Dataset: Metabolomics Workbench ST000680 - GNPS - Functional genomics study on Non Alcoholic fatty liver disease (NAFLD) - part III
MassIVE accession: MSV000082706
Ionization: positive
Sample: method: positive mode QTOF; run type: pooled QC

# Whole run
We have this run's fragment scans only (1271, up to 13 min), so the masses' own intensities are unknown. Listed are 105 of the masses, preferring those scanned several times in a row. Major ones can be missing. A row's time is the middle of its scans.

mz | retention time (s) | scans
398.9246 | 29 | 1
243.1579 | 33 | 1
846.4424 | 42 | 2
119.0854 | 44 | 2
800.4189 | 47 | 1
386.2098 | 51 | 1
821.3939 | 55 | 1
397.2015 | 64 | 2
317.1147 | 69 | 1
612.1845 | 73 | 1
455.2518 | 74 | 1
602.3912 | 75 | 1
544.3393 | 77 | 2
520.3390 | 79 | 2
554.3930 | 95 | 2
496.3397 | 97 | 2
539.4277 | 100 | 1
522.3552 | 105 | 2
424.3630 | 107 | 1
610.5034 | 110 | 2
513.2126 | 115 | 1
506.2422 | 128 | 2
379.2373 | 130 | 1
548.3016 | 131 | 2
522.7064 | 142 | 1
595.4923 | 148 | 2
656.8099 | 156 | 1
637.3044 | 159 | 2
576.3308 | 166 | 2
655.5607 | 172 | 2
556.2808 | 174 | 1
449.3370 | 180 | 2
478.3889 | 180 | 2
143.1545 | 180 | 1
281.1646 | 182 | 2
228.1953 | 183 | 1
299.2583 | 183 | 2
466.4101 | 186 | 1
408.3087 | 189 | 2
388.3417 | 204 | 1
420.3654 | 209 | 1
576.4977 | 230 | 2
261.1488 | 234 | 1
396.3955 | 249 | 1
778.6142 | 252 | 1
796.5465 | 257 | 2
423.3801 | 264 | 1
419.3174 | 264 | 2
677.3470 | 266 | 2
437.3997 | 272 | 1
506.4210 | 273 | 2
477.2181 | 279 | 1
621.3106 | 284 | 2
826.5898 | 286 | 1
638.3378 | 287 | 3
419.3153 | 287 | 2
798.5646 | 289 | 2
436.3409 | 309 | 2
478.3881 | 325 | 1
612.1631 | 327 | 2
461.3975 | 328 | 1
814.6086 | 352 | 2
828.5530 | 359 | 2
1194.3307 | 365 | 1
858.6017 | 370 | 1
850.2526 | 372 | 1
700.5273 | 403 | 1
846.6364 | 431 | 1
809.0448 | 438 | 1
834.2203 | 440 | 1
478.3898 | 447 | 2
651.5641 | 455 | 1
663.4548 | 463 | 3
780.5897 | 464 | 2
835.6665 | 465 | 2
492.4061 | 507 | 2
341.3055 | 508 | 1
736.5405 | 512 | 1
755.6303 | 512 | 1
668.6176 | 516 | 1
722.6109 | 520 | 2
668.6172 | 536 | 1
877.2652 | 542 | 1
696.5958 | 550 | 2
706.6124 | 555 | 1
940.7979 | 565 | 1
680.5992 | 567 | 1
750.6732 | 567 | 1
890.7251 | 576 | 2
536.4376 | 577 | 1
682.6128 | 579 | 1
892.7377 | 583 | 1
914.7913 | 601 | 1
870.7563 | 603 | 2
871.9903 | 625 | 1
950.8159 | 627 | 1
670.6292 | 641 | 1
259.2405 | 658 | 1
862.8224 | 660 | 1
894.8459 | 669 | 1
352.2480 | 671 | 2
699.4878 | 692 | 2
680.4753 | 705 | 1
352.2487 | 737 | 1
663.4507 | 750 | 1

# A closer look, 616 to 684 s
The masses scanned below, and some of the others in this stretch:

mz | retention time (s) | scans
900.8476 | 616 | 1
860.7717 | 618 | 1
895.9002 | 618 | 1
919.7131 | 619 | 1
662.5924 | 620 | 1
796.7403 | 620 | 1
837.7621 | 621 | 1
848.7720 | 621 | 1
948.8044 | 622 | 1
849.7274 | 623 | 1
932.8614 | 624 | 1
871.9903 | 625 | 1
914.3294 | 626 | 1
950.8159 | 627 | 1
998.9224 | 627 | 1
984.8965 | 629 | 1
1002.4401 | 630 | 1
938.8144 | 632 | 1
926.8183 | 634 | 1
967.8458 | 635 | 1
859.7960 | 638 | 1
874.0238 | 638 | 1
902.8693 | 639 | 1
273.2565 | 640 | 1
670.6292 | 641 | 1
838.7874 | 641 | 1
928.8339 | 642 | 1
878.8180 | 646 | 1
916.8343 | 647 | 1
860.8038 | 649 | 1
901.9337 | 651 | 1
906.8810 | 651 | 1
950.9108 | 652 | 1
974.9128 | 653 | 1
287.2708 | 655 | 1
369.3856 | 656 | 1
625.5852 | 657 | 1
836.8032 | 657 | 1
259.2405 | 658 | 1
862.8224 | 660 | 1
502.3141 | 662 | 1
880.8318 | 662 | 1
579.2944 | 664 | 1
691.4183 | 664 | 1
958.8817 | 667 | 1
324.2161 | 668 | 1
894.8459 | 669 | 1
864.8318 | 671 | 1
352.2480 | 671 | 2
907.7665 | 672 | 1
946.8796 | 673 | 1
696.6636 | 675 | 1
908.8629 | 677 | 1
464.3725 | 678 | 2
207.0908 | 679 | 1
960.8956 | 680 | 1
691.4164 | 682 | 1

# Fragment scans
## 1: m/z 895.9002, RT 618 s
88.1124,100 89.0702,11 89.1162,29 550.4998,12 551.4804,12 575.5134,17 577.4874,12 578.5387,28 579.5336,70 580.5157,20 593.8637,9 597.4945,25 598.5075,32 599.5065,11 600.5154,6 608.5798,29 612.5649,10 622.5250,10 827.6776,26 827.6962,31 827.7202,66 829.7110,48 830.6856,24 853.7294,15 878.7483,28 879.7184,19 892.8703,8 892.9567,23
Small ions: 89.0702 C3H9N2O+, 88.1124 C5H14N+.

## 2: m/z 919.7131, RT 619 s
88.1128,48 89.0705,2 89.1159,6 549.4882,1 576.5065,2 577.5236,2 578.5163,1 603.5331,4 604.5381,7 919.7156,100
Composition C57H100KO6+; not identified further. Another ion of the same compound would help confirm this.

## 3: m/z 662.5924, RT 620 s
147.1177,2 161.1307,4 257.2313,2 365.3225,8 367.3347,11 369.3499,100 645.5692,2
Probably CE 18:4, C45H72O2, as [M+NH4]+.
Peaks:
- m/z 369.3499 C27H45+
- m/z 367.3347 C27H43+

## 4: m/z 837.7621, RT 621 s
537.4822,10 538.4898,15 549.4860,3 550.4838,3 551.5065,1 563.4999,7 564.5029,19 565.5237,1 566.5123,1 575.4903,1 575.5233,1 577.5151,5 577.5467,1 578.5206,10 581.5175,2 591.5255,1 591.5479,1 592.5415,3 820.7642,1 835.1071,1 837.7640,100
Tentative composition C51H101N2O6+. Another ion of the same compound would help confirm this.

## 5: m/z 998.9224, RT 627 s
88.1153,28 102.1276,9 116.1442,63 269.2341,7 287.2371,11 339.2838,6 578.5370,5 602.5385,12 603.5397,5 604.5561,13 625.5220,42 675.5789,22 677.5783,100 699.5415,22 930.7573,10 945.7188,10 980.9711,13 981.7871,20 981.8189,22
Small ions: 116.1442 C7H18N+, 102.1276 C6H16N+.

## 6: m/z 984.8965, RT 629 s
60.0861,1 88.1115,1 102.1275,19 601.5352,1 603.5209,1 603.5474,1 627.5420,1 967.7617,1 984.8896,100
Tentative composition C63H118NO6+.
Peaks:
- m/z 984.8896 precursor
- m/z 601.5352 C36H73O6+

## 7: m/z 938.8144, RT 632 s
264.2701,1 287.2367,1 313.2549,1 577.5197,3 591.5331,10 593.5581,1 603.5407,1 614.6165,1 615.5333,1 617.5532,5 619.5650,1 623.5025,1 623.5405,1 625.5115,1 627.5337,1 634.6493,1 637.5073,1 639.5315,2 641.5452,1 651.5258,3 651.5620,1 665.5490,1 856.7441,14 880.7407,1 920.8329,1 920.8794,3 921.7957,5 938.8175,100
Composition C60H108NO6+; not identified further.

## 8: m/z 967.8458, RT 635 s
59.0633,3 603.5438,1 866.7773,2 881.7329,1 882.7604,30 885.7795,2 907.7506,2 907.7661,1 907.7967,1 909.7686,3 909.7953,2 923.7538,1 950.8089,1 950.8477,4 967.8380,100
Composition C61H111N2O6+; not identified further. Another ion of the same compound would help confirm this.

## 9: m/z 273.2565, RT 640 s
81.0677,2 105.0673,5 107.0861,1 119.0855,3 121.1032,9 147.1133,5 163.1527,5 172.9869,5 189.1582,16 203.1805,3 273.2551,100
Small ions: 119.0855 C9H11+, 107.0861 C8H11+.

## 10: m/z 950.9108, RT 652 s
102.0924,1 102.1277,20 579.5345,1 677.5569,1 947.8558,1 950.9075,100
Tentative composition C60H120NO6+.
Peaks:
- m/z 950.9075 precursor
- m/z 579.5345 C37H71O4+

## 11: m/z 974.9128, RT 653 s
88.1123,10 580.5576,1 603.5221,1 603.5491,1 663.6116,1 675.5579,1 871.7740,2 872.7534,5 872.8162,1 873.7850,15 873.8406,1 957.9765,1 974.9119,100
Tentative composition C62H120NO6+.
Peaks:
- m/z 974.9119 precursor
- m/z 873.8406 C61H109O2+
- m/z 873.7850 C56H105O6+
- m/z 872.8162 C60H106NO2+

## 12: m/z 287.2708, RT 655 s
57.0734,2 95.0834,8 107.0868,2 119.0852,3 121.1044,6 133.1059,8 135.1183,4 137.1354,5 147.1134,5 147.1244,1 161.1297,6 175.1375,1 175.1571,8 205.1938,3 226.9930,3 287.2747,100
Unknown.

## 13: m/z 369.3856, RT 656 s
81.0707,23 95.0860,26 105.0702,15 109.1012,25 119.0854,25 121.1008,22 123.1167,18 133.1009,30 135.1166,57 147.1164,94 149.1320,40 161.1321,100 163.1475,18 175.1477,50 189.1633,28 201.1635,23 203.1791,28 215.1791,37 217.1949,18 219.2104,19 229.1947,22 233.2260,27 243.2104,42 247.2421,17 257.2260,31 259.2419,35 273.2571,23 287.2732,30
Small ions: 163.1475 C12H19+, 161.1321 C12H17+, 149.1320 C11H17+, 147.1164 C11H15+, 135.1166 C10H15+, 133.1009 C10H13+, 123.1167 C9H15+, 121.1008 C9H13+, 119.0854 C9H11+, 109.1012 C8H13+, 105.0702 C8H9+, 95.0860 C7H11+, 81.0707 C6H9+.

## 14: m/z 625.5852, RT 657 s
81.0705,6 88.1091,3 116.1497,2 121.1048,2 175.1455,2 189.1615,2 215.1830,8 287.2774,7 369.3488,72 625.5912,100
Small ions: 81.0705 C6H9+. Candidate ion formulas, none certain: C38H77N2O4+ 0.12.

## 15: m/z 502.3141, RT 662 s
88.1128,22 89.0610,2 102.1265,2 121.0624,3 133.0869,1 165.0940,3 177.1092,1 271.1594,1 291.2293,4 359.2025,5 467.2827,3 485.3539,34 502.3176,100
Small ions: 102.1265 C6H16N+, 88.1128 C5H14N+.

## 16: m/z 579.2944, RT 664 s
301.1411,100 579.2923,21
Tentative composition C32H44NaO8+. A better scan would help confirm this.

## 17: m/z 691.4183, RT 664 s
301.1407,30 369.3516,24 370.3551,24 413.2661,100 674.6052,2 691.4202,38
Tentative composition C40H60NaO8+.
Peaks:
- m/z 691.4202 precursor
- m/z 369.3516 C27H45+
- m/z 301.1407 C16H22NaO4+

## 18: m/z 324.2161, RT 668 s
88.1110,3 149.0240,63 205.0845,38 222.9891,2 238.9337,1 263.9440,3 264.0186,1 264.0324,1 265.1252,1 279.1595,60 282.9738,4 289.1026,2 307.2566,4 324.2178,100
Candidate ion formulas, none certain: C18H30NO4+ 0.53. If right, neutral C18H29NO4, [M+H]+. If C18H30NO4+: fragment formulas: 279.1595 C16H23O4+, 149.0240 C8H5O3+, 88.1110 C5H14N+.

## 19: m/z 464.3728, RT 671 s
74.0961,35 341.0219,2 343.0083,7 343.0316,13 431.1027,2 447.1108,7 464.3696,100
Tentative composition C28H50NO4+. A better scan would help confirm this.
Peaks:
- m/z 464.3696 precursor
- m/z 74.0961 C4H12N+

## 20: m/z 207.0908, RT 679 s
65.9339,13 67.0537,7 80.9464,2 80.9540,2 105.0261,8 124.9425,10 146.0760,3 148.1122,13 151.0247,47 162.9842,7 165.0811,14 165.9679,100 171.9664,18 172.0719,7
Reads as inorganic or metal-containing ion. A better scan would help confirm this.

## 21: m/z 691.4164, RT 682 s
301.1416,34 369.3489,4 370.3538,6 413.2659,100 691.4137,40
Tentative composition C40H60NaO8+.

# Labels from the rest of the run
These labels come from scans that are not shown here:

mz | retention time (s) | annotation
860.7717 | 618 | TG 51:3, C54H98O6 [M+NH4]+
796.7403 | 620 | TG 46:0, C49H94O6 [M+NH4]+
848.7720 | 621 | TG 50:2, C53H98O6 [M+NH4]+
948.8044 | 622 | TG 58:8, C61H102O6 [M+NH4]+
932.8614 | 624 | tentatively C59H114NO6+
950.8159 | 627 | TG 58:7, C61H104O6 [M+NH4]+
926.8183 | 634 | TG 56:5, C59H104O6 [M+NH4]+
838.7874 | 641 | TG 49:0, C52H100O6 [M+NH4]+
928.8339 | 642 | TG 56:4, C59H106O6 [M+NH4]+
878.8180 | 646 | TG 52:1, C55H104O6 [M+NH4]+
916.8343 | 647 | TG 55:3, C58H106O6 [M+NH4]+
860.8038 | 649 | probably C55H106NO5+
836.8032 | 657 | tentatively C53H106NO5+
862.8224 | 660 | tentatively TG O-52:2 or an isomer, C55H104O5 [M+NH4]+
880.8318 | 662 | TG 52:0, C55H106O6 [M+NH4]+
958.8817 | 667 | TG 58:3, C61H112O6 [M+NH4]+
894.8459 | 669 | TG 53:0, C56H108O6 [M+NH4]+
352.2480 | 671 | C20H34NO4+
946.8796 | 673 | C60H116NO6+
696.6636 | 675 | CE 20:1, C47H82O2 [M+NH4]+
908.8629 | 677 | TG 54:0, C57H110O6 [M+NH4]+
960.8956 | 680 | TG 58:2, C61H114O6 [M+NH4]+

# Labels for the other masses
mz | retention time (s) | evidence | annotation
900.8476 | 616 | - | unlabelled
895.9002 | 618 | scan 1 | unlabelled
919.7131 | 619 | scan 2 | probably C57H100KO6+
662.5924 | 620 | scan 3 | likely CE 18:4, C45H72O2 [M+NH4]+
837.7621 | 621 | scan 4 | tentatively C51H101N2O6+
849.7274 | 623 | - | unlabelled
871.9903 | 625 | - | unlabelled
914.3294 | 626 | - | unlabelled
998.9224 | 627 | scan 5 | unlabelled
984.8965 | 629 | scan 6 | tentatively C63H118NO6+
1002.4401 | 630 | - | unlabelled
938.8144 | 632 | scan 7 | probably C60H108NO6+
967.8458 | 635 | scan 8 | probably C61H111N2O6+
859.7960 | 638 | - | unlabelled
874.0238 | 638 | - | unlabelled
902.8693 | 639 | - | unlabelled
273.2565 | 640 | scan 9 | unlabelled
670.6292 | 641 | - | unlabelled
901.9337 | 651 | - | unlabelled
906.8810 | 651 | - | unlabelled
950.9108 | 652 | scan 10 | tentatively C60H120NO6+
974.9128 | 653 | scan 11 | tentatively C62H120NO6+
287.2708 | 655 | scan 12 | unlabelled
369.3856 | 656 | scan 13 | unlabelled
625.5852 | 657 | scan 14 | unlabelled
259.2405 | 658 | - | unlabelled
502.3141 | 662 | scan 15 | unlabelled
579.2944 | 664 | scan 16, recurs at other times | tentatively C32H44NaO8+ (perhaps background, or a peak's tail)
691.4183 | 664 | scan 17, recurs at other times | tentatively C40H60NaO8+ (perhaps background, or a peak's tail)
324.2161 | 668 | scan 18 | unlabelled
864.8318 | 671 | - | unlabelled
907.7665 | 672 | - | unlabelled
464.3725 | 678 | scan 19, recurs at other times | tentatively C28H50NO4+ (perhaps background, or a peak's tail)
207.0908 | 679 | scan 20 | probably an inorganic or metal-containing ion
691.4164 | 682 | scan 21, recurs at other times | tentatively C40H60NaO8+ (perhaps background, or a peak's tail)